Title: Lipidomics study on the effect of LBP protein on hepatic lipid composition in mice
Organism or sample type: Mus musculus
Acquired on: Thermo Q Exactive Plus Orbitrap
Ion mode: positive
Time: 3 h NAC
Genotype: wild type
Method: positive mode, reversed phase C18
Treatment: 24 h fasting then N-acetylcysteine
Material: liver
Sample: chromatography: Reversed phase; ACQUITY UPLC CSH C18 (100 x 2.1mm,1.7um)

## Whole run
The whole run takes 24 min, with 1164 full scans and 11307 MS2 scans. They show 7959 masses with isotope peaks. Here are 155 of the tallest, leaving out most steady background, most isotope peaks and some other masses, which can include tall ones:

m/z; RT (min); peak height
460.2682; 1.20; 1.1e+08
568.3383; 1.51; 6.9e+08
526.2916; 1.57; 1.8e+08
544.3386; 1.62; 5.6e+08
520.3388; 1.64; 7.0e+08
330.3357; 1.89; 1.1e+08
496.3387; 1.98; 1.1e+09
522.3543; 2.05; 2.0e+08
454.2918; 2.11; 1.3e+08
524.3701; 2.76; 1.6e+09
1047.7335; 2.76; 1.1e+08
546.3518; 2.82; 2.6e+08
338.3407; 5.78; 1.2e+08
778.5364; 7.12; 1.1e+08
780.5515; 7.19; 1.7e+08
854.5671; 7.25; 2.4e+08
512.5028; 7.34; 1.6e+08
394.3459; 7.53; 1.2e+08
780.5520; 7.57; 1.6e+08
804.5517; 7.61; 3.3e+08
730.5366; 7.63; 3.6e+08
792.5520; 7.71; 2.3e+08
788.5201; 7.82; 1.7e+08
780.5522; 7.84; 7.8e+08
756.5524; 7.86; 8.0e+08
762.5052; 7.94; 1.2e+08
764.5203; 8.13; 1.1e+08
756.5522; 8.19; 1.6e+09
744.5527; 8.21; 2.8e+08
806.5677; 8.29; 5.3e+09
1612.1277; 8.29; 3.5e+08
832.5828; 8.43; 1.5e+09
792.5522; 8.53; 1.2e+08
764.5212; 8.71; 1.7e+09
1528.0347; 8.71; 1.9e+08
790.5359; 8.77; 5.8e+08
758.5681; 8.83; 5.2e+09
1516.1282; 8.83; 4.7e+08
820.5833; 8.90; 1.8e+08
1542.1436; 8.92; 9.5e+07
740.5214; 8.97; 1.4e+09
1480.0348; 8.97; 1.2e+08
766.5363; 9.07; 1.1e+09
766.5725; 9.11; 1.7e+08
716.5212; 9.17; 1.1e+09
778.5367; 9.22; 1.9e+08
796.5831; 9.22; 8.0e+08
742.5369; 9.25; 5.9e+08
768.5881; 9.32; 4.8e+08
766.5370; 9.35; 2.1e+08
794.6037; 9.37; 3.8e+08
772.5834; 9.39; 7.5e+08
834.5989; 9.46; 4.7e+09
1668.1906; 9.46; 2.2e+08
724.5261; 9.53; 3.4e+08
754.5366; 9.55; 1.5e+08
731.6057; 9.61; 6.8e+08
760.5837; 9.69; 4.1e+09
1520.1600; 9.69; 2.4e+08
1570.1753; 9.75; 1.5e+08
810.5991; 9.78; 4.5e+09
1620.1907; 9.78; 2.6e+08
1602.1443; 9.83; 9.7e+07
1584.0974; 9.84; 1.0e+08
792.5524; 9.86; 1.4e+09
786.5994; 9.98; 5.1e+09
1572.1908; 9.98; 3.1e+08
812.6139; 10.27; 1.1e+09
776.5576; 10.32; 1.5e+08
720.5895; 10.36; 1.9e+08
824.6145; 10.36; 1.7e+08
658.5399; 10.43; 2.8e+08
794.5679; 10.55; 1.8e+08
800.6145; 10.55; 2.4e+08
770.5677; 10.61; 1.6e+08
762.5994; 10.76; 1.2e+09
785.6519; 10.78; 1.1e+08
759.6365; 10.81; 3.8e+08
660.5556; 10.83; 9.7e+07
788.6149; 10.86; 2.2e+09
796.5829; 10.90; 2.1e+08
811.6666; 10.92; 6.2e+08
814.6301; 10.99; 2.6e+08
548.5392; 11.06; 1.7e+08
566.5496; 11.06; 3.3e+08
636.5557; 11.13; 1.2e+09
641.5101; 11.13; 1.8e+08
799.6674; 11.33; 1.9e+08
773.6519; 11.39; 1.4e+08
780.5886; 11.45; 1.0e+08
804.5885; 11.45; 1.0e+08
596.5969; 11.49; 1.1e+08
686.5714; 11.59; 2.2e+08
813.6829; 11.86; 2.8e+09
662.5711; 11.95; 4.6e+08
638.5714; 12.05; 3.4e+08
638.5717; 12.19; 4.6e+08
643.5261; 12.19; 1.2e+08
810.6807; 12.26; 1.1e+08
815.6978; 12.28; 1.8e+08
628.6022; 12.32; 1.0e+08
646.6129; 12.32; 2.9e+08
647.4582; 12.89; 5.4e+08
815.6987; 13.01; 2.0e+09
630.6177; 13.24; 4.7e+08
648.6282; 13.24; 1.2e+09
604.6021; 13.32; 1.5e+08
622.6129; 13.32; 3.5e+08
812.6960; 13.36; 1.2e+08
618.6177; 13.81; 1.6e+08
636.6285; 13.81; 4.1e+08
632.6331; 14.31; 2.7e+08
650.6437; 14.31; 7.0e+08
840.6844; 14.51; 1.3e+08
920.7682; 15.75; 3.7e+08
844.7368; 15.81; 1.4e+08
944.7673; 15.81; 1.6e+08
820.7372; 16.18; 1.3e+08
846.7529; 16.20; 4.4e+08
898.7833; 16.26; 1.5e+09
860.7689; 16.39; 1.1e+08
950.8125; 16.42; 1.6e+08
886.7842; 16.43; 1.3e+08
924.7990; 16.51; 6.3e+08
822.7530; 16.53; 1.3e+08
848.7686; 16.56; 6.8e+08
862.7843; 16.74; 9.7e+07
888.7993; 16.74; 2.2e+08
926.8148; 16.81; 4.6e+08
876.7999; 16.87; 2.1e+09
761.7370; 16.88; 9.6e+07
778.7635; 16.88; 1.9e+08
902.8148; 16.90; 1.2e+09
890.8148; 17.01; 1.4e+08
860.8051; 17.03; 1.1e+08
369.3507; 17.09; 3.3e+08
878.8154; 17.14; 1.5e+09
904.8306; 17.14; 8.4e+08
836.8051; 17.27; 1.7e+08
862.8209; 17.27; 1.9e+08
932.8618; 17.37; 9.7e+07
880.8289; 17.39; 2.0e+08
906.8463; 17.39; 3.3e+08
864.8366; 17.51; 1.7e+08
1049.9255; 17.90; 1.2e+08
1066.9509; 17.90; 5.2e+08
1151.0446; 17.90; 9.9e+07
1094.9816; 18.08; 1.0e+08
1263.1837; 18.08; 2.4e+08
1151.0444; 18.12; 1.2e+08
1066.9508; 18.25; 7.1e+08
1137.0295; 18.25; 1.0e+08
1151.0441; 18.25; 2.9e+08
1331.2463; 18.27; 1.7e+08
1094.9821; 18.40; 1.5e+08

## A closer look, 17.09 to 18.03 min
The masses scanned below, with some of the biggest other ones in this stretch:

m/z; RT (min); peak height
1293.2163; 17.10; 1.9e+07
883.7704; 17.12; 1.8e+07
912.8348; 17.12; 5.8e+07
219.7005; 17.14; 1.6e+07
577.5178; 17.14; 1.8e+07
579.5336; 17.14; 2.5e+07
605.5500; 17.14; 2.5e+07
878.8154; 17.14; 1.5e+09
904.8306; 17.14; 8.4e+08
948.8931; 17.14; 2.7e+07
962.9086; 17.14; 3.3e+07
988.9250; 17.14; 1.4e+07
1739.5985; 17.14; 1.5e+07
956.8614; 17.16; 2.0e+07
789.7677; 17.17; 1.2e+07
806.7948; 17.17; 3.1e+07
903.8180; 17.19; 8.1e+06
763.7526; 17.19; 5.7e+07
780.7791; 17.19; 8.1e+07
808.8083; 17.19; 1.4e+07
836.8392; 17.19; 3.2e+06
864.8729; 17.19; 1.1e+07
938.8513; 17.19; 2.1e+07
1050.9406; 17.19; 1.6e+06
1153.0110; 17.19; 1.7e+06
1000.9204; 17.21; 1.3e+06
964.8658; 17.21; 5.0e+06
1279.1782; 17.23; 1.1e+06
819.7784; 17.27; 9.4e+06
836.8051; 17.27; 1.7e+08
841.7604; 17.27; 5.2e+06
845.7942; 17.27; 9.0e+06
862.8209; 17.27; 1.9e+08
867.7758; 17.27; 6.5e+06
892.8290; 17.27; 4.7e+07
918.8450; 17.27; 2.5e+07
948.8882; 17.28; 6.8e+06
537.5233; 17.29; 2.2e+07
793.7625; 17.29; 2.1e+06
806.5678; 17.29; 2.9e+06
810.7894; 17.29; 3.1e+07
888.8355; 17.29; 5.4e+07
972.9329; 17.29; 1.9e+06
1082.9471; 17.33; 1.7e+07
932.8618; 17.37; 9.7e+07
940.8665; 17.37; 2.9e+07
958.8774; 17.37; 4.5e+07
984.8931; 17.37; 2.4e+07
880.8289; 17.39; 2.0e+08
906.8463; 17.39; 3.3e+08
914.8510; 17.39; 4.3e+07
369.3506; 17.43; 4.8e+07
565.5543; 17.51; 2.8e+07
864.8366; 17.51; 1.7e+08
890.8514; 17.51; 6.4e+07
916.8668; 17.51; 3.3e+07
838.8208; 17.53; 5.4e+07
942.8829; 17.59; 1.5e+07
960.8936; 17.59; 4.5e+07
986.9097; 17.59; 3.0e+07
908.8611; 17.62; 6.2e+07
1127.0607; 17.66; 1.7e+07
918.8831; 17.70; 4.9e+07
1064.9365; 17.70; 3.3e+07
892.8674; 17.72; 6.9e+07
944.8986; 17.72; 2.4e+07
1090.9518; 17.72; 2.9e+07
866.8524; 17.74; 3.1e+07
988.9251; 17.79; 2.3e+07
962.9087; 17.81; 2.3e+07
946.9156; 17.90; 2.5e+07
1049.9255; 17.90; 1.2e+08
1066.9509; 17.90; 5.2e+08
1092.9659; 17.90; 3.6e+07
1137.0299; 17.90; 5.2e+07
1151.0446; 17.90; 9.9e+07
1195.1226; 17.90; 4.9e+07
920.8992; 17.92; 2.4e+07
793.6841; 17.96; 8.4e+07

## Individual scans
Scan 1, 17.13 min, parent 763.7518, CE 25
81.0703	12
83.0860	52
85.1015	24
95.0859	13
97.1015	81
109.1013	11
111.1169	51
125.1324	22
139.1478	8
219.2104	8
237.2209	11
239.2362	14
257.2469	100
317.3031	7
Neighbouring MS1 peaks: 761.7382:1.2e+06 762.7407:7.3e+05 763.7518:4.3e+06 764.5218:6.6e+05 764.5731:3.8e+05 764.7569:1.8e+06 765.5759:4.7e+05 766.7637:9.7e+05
Tentative composition C50H99O4+. (p = 0.65).
Peak formulas, by exact mass:
  81.0703 = C6H9+
  83.0860 = C6H11+
  85.1015 = C6H13+
  95.0859 = C7H11+
  97.1015 = C7H13+
  109.1013 = C8H13+
  111.1169 = C8H15+
  125.1324 = C9H17+
  139.1478 = C10H19+
  219.2104 = C16H27+
  237.2209 = C16H29O+
  257.2469 = C16H33O2+

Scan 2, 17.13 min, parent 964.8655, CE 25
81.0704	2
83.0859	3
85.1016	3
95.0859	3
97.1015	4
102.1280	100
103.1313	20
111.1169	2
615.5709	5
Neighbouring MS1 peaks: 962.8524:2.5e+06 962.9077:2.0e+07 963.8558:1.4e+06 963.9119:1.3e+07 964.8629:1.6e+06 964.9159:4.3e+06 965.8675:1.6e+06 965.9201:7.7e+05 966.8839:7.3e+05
Tentative composition C63H114NO5+. Another ion of the same compound would help confirm this. (p = 0.51) The spectrum may be mixed.
Peak formulas, by exact mass:
  102.1280 = C6H16N+
  615.5709 = C41H75O3+

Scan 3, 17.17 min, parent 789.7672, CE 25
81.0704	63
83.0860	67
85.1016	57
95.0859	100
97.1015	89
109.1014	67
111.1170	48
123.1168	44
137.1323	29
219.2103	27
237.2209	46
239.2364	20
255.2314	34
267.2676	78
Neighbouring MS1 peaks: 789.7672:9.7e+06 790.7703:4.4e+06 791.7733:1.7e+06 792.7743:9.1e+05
Tentative composition C52H101O4+. (p = 0.79).
Peak formulas, by exact mass:
  81.0704 = C6H9+
  83.0860 = C6H11+
  85.1016 = C6H13+
  95.0859 = C7H11+
  97.1015 = C7H13+
  109.1014 = C8H13+
  111.1170 = C8H15+
  123.1168 = C9H15+
  137.1323 = C10H17+
  219.2103 = C16H27+
  237.2209 = C16H29O+
  239.2364 = C16H31O+
  255.2314 = C16H31O2+
  267.2676 = C18H35O+

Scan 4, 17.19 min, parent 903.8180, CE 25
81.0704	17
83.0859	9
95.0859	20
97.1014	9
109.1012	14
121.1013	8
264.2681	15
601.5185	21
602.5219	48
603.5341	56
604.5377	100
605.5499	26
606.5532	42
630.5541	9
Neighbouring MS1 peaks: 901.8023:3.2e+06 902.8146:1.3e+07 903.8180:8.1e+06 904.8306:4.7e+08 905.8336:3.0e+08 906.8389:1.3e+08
The ion is C57H108NO6+. The selected precursor is its M+1 isotope peak.

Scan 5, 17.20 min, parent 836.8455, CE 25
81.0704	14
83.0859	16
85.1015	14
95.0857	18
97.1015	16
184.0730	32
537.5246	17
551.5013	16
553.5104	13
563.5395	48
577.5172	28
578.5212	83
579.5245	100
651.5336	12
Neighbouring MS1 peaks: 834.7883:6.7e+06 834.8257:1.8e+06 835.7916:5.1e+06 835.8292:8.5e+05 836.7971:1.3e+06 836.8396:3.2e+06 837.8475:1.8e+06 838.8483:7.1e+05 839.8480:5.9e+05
By mass alone: 97.1015 C7H13+, 95.0857 C7H11+, 85.1015 C6H13+, 83.0859 C6H11+, 81.0704 C6H9+.

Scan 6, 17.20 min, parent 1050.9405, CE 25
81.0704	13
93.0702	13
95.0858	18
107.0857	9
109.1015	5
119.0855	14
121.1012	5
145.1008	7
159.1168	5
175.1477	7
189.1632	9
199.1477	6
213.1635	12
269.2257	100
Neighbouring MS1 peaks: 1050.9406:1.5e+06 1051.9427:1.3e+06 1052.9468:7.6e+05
Tentative composition C68H124NO6+.
Peak formulas, by exact mass:
  81.0704 = C6H9+
  93.0702 = C7H9+
  95.0858 = C7H11+
  107.0857 = C8H11+
  109.1015 = C8H13+
  119.0855 = C9H11+
  121.1012 = C9H13+
  145.1008 = C11H13+
  159.1168 = C12H15+
  175.1477 = C13H19+
  189.1632 = C14H21+
  199.1477 = C15H19+
  213.1635 = C16H21+
  269.2257 = C20H29+

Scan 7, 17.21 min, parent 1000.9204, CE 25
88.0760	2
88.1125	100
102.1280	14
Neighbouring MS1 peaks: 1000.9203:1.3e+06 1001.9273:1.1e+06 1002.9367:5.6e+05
Tentative composition C64H120NO6+. The selected precursor is its M+2 isotope peak. (p = 0.50)

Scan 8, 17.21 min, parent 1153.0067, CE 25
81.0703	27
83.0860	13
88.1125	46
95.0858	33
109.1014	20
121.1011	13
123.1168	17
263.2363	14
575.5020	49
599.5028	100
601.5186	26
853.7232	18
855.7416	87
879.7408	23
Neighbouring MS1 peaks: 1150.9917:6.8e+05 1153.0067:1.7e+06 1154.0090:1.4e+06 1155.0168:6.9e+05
Tentative composition C73H134NO8+. (p = 0.67).
Peak formulas, by exact mass:
  81.0703 = C6H9+
  83.0860 = C6H11+
  95.0858 = C7H11+
  109.1014 = C8H13+
  121.1011 = C9H13+
  123.1168 = C9H15+
  263.2363 = C18H31O+
  855.7416 = C55H99O6+

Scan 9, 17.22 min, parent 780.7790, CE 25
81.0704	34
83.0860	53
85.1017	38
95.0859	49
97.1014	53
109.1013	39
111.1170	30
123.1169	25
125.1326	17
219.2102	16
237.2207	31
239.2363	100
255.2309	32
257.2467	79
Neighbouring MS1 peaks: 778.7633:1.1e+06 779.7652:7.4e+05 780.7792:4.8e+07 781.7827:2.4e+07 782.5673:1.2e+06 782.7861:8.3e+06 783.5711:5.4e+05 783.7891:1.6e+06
C50H102NO4+; most likely C50H98O4 as [M+NH4]+. No structure assigned. (p = 0.77).
Peak formulas, by exact mass:
  81.0704 = C6H9+
  83.0860 = C6H11+
  85.1017 = C6H13+
  95.0859 = C7H11+
  97.1014 = C7H13+
  109.1013 = C8H13+
  111.1170 = C8H15+
  123.1169 = C9H15+
  125.1326 = C9H17+
  219.2102 = C16H27+
  237.2207 = C16H29O+
  239.2363 = C16H31O+
Chance of each structure for C50H98O4 [M+NH4]+:
  18-hexadecanoyloxyoctadecyl hexadecanoate, CCCCCCCCCCCCCCCC(=O)OCCCCCCCCCCCCCCCCCCOC(=O)CCCCCCCCCCCCCCC: 0.18
  CCCCCCCCCCCCCCCCOC(=O)CCCCCCCCCCC(CCCCCC)OC(=O)CCCCCCCCCCCCCCC (in silico): 0.03
  none of these: 0.79

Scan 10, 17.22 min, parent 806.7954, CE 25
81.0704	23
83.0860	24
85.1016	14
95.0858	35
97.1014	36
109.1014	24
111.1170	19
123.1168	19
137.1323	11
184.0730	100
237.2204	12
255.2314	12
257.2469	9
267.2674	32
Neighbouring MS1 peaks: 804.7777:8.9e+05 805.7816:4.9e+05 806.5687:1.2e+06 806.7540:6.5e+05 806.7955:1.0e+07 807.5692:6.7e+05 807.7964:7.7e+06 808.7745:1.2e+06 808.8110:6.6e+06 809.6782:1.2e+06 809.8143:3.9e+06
By mass alone: 137.1323 C10H17+, 123.1168 C9H15+, 111.1170 C8H15+, 109.1014 C8H13+, 97.1014 C7H13+, 95.0858 C7H11+, 85.1016 C6H13+, 83.0860 C6H11+, 81.0704 C6H9+.

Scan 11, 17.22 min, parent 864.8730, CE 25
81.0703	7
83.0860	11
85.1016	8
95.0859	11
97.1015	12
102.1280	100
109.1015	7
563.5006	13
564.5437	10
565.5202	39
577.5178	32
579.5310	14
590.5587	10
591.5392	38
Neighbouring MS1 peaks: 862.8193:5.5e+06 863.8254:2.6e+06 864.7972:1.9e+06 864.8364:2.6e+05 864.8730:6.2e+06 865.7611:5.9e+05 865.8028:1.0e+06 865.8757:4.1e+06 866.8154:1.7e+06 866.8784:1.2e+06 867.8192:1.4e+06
By mass alone: 109.1015 C8H13+, 102.1280 C6H16N+, 97.1015 C7H13+, 95.0859 C7H11+, 85.1016 C6H13+, 83.0860 C6H11+, 81.0703 C6H9+.

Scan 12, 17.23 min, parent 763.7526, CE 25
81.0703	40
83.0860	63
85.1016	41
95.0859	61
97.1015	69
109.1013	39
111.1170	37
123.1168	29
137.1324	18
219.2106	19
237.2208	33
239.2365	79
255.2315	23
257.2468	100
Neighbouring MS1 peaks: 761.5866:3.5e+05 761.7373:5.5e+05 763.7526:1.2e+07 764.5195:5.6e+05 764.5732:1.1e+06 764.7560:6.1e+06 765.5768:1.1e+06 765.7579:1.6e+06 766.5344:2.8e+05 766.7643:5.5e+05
Elutes with scan 9, and the two masses fit one molecule, C50H98O4, as [M+NH4]+ there and [M+H]+ here. So this ion is probably C50H99O4+.
Peak formulas, by exact mass:
  81.0703 = C6H9+
  83.0860 = C6H11+
  85.1016 = C6H13+
  95.0859 = C7H11+
  97.1015 = C7H13+
  109.1013 = C8H13+
  111.1170 = C8H15+
  123.1168 = C9H15+
  137.1324 = C10H17+
  219.2106 = C16H27+
  237.2208 = C16H29O+
  239.2365 = C16H31O+
  255.2315 = C16H31O2+
  257.2468 = C16H33O2+

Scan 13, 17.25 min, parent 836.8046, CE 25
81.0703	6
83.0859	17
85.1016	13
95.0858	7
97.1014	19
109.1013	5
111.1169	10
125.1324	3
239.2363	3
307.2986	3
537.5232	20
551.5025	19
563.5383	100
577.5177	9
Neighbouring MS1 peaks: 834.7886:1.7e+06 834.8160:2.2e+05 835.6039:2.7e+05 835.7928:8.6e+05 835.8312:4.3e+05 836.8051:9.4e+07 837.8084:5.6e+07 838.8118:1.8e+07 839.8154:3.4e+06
C53H106NO5+; most likely C53H102O5 as [M+NH4]+. No structure assigned. (p = 0.99). Class: Glycerolipids.
Peak formulas, by exact mass:
  81.0703 = C6H9+
  83.0859 = C6H11+
  85.1016 = C6H13+
  95.0858 = C7H11+
  97.1014 = C7H13+
  109.1013 = C8H13+
  111.1169 = C8H15+
  537.5232 = C35H69O3+
  551.5025 = C35H67O4+
  563.5383 = C37H71O3+

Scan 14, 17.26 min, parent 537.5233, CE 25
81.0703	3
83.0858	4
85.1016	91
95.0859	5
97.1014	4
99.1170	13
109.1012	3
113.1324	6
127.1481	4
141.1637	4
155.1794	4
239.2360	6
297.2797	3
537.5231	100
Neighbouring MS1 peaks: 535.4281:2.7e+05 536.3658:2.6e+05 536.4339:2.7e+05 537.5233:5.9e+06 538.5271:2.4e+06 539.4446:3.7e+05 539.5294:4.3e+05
Elutes with scan 13, which has this ion among its fragments, so it may be a piece formed before the scan. Without that clue: Formula only (level 4): ion C35H69O3+; adduct uncertain.
Peak formulas, by exact mass:
  83.0858 = C6H11+
  85.1016 = C6H13+
  95.0859 = C7H11+
  97.1014 = C7H13+
  99.1170 = C7H15+
  113.1324 = C8H17+
  127.1481 = C9H19+
  155.1794 = C11H23+
  537.5231 = C35H69O3+ (precursor)

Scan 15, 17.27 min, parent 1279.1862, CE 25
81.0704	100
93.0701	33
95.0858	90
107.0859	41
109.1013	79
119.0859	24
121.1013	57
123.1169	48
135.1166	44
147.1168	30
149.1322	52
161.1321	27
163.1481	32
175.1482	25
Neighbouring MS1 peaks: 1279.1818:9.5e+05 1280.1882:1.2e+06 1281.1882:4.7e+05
By mass alone: 163.1481 C12H19+, 161.1321 C12H17+, 149.1322 C11H17+, 147.1168 C11H15+, 135.1166 C10H15+, 123.1169 C9H15+, 121.1013 C9H13+, 119.0859 C9H11+, 109.1013 C8H13+, 107.0859 C8H11+, 95.0858 C7H11+, 93.0701 C7H9+, 81.0704 C6H9+.

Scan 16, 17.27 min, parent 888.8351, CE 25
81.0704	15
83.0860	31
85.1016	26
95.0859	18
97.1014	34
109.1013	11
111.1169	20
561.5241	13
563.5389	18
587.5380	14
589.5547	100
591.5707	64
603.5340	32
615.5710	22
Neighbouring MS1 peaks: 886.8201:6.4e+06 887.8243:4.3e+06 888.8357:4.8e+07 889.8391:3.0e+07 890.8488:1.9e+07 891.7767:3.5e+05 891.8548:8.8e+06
Tentative composition C57H110NO5+.
Peak formulas, by exact mass:
  81.0704 = C6H9+
  83.0860 = C6H11+
  85.1016 = C6H13+
  95.0859 = C7H11+
  97.1014 = C7H13+
  109.1013 = C8H13+
  111.1169 = C8H15+
  561.5241 = C37H69O3+
  563.5389 = C37H71O3+
  589.5547 = C39H73O3+
  591.5707 = C39H75O3+
  603.5340 = C39H71O4+
  615.5710 = C41H75O3+

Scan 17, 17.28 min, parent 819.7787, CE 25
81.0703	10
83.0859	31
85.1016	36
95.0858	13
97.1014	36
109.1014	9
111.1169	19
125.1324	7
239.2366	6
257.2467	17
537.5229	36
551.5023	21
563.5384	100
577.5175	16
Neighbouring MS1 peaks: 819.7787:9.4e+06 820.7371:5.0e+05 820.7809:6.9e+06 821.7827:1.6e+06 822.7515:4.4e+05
Elutes with scan 13, and the two masses fit one molecule, C53H102O5, as [M+NH4]+ there and [M+H]+ here. That would make the ion C53H103O5+.
Peak formulas, by exact mass:
  81.0703 = C6H9+
  83.0859 = C6H11+
  85.1016 = C6H13+
  95.0858 = C7H11+
  97.1014 = C7H13+
  109.1014 = C8H13+
  111.1169 = C8H15+
  125.1324 = C9H17+
  239.2366 = C16H31O+
  537.5229 = C35H69O3+
  551.5023 = C35H67O4+
  563.5384 = C37H71O3+
  577.5175 = C37H69O4+

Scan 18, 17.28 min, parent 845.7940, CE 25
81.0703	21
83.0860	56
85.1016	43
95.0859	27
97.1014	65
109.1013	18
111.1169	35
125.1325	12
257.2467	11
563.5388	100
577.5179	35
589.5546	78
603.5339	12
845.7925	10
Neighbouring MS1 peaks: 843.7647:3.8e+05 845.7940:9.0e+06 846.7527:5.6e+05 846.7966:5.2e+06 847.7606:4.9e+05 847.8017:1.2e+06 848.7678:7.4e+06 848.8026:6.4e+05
C55H105O5+; most likely C55H104O5 as [M+H]+. No structure assigned. (p = 0.80).
Peak formulas, by exact mass:
  81.0703 = C6H9+
  83.0860 = C6H11+
  85.1016 = C6H13+
  95.0859 = C7H11+
  97.1014 = C7H13+
  109.1013 = C8H13+
  111.1169 = C8H15+
  125.1325 = C9H17+
  563.5388 = C37H71O3+
  577.5179 = C37H69O4+
  589.5546 = C39H73O3+
  603.5339 = C39H71O4+
  845.7925 = C55H105O5+ (precursor)

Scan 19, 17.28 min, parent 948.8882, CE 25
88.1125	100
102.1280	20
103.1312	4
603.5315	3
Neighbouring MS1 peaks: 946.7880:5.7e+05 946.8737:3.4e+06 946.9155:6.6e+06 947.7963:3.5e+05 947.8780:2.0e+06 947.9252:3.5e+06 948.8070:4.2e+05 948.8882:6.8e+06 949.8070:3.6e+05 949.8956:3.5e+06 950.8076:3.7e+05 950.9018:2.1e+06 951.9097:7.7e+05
Tentative composition C60H118NO6+. (p = 0.82)

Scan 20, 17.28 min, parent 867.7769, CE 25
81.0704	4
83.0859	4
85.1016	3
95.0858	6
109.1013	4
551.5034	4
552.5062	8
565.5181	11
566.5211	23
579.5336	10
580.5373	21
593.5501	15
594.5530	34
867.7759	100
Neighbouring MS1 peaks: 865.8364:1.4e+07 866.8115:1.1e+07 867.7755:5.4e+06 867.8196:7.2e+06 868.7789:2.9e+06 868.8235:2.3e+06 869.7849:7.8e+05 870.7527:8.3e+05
Elutes with scan 18, and the two masses fit one molecule, C55H104O5, as [M+H]+ there and [M+Na]+ here. The ion is then C55H104NaO5+.

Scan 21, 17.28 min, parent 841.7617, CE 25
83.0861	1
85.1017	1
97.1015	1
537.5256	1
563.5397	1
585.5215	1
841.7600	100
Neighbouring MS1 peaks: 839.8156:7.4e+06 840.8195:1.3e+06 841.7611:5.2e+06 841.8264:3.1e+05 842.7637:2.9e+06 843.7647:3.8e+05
Comes out with scan 13, and together they fit one molecule, C53H102O5, as [M+NH4]+ there and [M+Na]+ here. The ion is then C53H102NaO5+.
Peak formulas, by exact mass:
  83.0861 = C6H11+
  85.1017 = C6H13+
  97.1015 = C7H13+
  537.5256 = C35H69O3+
  585.5215 = C37H70NaO3+
  841.7600 = C53H102NaO5+ (precursor)

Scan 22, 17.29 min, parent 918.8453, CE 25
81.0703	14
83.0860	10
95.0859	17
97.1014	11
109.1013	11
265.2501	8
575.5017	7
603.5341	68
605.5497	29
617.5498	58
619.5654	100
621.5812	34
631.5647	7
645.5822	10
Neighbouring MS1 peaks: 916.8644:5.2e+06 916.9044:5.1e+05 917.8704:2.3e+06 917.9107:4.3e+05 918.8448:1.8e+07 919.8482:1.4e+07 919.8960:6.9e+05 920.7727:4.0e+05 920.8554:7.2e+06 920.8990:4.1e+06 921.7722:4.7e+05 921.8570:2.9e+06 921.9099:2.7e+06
[M+NH4]+ of TG 55:2, C58H108O6 (rule-based lipid annotation).
Peak formulas, by exact mass:
  81.0703 = C6H9+
  83.0860 = C6H11+
  95.0859 = C7H11+
  97.1014 = C7H13+
  109.1013 = C8H13+
  603.5341 = C39H71O4+
  605.5497 = C39H73O4+
  617.5498 = C40H73O4+
  619.5654 = C40H75O4+
  621.5812 = C40H77O4+
  631.5647 = C41H75O4+
  645.5822 = C42H77O4+

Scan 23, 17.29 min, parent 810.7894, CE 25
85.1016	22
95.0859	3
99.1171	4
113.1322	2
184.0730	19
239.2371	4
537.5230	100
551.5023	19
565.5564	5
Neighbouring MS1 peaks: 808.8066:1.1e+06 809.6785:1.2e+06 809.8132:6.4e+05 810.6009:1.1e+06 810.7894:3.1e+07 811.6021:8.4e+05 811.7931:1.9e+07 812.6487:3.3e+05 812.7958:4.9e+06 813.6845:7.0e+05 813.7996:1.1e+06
Tentative composition C51H104NO5+.
Peak formulas, by exact mass:
  85.1016 = C6H13+
  537.5230 = C35H69O3+
  565.5564 = C37H73O3+

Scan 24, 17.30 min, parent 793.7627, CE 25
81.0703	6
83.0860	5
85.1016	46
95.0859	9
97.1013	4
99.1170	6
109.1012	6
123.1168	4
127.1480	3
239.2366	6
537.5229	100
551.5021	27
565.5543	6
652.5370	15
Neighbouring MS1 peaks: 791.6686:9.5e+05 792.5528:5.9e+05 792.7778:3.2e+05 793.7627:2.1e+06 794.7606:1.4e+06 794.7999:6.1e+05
Tentative composition C51H101O5+.
Peak formulas, by exact mass:
  81.0703 = C6H9+
  83.0860 = C6H11+
  85.1016 = C6H13+
  95.0859 = C7H11+
  97.1013 = C7H13+
  99.1170 = C7H15+
  109.1012 = C8H13+
  123.1168 = C9H15+
  239.2366 = C16H31O+
  537.5229 = C35H69O3+
  551.5021 = C35H67O4+
  565.5543 = C37H73O3+

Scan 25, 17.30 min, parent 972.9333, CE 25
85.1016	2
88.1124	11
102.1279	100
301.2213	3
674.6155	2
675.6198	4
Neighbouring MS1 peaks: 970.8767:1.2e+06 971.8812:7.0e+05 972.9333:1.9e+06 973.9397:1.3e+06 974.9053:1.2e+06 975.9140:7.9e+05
By mass alone: 102.1279 C6H16N+, 88.1124 C5H14N+.

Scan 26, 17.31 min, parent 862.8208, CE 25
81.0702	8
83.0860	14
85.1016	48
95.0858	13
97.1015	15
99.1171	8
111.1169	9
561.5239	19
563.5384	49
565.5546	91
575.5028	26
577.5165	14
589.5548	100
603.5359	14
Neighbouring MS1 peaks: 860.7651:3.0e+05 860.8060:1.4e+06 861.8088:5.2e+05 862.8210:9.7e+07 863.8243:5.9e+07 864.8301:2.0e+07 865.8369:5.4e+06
Appears at about the same time as scan 18, and together they fit one molecule, C55H104O5, as [M+H]+ there and [M+NH4]+ here. The ion is then C55H108NO5+.
Peak formulas, by exact mass:
  81.0702 = C6H9+
  83.0860 = C6H11+
  85.1016 = C6H13+
  95.0858 = C7H11+
  97.1015 = C7H13+
  99.1171 = C7H15+
  111.1169 = C8H15+
  561.5239 = C37H69O3+
  563.5384 = C37H71O3+
  565.5546 = C37H73O3+
  589.5548 = C39H73O3+

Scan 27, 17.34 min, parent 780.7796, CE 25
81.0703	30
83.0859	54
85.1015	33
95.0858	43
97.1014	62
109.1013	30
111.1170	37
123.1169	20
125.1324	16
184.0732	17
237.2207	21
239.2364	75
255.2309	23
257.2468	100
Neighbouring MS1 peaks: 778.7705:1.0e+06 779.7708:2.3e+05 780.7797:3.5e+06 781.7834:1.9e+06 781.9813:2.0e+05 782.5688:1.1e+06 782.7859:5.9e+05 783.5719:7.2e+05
C50H102NO4+; most likely C50H98O4 as [M+NH4]+. No structure assigned. (p = 0.77).
Peak formulas, by exact mass:
  81.0703 = C6H9+
  83.0859 = C6H11+
  85.1015 = C6H13+
  95.0858 = C7H11+
  97.1014 = C7H13+
  109.1013 = C8H13+
  111.1170 = C8H15+
  123.1169 = C9H15+
  125.1324 = C9H17+
  237.2207 = C16H29O+
  239.2364 = C16H31O+
  257.2468 = C16H33O2+
Chance of each structure for C50H98O4 [M+NH4]+:
  18-hexadecanoyloxyoctadecyl hexadecanoate, CCCCCCCCCCCCCCCC(=O)OCCCCCCCCCCCCCCCCCCOC(=O)CCCCCCCCCCCCCCC: 0.18
  CCCCCCCCCCCCCCCCOC(=O)CCCCCCCCCCC(CCCCCC)OC(=O)CCCCCCCCCCCCCCC (in silico): 0.03
  none of these: 0.79

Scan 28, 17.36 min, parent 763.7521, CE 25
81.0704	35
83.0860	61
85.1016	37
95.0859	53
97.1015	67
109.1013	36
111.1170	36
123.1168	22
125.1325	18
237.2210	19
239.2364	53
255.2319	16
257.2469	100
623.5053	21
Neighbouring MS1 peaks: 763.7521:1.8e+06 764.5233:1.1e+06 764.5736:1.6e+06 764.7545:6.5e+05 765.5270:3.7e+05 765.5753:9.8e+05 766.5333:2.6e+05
Comes out with scan 9, and the two masses fit one molecule, C50H98O4, as [M+NH4]+ there and [M+H]+ here. The ion is then C50H99O4+.
Peak formulas, by exact mass:
  81.0704 = C6H9+
  83.0860 = C6H11+
  85.1016 = C6H13+
  95.0859 = C7H11+
  97.1015 = C7H13+
  109.1013 = C8H13+
  111.1170 = C8H15+
  123.1168 = C9H15+
  125.1325 = C9H17+
  237.2210 = C16H29O+
  239.2364 = C16H31O+
  255.2319 = C16H31O2+
  257.2469 = C16H33O2+

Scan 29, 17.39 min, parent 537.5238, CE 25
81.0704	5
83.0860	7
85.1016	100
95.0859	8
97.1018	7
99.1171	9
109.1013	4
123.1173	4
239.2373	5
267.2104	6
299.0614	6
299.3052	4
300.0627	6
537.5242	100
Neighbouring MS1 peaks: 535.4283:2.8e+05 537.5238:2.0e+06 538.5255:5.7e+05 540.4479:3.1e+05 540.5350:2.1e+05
Comes out with scan 13, whose fragments include this mass, so it may be a piece formed before the scan. From this scan alone: Tentative formulas, best first: C35H69O3+, score 0.85. Top candidate: [M+H]+ of C35H68O3. If C35H69O3+: assigned product ions: 239.2373 C16H31O+, 123.1173 C9H15+, 109.1013 C8H13+, 99.1171 C7H15+, 97.1018 C7H13+, 95.0859 C7H11+, 85.1016 C6H13+, 83.0860 C6H11+, 81.0704 C6H9+.

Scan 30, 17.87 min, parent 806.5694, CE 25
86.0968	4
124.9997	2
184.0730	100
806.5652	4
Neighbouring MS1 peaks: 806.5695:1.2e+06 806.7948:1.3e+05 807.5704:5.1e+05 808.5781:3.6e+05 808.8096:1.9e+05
[M+H]+ of PC 38:6, C46H80NO8P. (p = 0.97).
Peak formulas, by exact mass:
  184.0730 = C5H15NO4P+
  806.5652 = C46H81NO8P+ (precursor)

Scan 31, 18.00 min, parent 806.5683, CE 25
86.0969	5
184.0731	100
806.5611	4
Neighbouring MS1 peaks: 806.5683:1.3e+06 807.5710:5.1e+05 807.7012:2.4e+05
[M+H]+ of PC 38:6, C46H80NO8P. (p = 0.97).
Peak formulas, by exact mass:
  86.0969 = C5H12N+
  184.0731 = C5H15NO4P+

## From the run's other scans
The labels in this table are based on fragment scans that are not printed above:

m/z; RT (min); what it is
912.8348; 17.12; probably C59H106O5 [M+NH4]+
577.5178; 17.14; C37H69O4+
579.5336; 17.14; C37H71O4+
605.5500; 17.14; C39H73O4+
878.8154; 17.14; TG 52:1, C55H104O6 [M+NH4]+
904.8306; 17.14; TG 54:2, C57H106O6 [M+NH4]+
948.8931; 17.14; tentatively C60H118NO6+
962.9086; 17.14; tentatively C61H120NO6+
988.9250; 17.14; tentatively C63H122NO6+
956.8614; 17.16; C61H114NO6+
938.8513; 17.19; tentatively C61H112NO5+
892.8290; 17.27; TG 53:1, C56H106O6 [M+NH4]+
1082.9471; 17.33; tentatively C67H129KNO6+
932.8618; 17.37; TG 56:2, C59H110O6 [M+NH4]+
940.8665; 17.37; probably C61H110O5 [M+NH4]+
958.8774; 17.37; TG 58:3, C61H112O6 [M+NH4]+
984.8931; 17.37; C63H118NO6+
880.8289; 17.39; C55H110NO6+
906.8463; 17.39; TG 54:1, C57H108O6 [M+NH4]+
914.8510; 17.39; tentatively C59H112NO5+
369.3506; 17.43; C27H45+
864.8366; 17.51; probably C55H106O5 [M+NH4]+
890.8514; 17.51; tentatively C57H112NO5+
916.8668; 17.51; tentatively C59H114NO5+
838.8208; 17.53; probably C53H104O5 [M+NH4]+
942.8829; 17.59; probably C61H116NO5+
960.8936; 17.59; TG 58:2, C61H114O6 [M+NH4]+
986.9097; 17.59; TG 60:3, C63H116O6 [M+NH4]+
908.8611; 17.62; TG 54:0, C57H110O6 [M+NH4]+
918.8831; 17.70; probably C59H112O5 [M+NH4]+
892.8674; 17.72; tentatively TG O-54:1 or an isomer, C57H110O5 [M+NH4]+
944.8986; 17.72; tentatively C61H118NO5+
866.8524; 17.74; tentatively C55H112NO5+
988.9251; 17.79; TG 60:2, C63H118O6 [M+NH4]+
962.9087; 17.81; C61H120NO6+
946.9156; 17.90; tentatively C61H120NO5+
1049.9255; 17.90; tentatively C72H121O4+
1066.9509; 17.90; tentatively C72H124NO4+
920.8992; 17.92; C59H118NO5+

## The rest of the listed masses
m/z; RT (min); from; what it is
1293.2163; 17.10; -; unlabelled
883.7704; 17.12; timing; probably [M+Na]+ of the molecule that gives 878.8154 (TG 52:1)
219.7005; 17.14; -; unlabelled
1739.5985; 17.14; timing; probably [2M+NH4]+ of the molecule that gives 878.8154 (TG 52:1)
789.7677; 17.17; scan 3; tentatively C52H101O4+
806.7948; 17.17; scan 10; unlabelled
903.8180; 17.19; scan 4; perhaps an isotope peak of C57H108NO6+
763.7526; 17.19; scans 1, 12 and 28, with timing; probably [M+H]+ of the molecule that gives 780.7791 (C50H98O4)
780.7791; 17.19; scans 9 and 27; probably C50H98O4 [M+NH4]+
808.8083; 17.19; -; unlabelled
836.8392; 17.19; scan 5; unlabelled
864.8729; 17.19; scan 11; unlabelled
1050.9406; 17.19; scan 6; tentatively C68H124NO6+
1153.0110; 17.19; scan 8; tentatively C73H134NO8+
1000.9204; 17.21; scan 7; perhaps an isotope peak of C64H120NO6+
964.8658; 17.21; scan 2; tentatively C63H114NO5+ (the spectrum may be mixed)
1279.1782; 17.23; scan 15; unlabelled
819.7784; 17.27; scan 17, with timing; probably [M+H]+ of the molecule that gives 836.8051 (C53H102O5)
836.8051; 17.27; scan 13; probably C53H102O5 [M+NH4]+
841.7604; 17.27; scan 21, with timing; probably [M+Na]+ of the molecule that gives 836.8051 (C53H102O5)
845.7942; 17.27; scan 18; probably C55H104O5 [M+H]+
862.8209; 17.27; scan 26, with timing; probably [M+NH4]+ of the molecule that gives 845.7942 (C55H104O5)
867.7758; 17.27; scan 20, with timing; probably [M+Na]+ of the molecule that gives 845.7942 (C55H104O5)
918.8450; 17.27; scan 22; TG 55:2, C58H108O6 [M+NH4]+
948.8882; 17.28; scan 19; tentatively C60H118NO6+
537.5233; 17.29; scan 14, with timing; C35H69O3+, probably an in-source fragment of the molecule that gives 836.8051 (C53H102O5)
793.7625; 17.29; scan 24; tentatively C51H101O5+
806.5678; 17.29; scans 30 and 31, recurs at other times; PC 38:6, C46H80NO8P [M+H]+ (perhaps background, or a peak's tail)
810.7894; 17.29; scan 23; tentatively C51H104NO5+
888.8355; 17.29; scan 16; tentatively C57H110NO5+
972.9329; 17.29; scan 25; unlabelled
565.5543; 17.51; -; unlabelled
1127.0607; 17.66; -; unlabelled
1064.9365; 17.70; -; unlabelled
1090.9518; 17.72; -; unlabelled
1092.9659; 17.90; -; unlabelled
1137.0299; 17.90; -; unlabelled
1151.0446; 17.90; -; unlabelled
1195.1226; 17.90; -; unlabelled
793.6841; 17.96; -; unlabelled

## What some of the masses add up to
- At 17.14 min, 3 masses probably come from one molecule, TG 52:1 (C55H104O6): 878.8154 [M+NH4]+, 883.7704 [M+Na]+ and 1739.5985 [2M+NH4]+.
- At 17.19 min, 2 masses probably come from one molecule, C50H98O4: 780.7791 [M+NH4]+ and 763.7526 [M+H]+.
- At 17.27 min, 4 masses probably come from one molecule, C53H102O5: 836.8051 [M+NH4]+, 819.7784 [M+H]+, 841.7604 [M+Na]+ and 537.5233 fragment.
- At 17.27 min, 3 masses probably come from one molecule, C55H104O5: 845.7942 [M+H]+, 867.7758 [M+Na]+ and 862.8209 [M+NH4]+.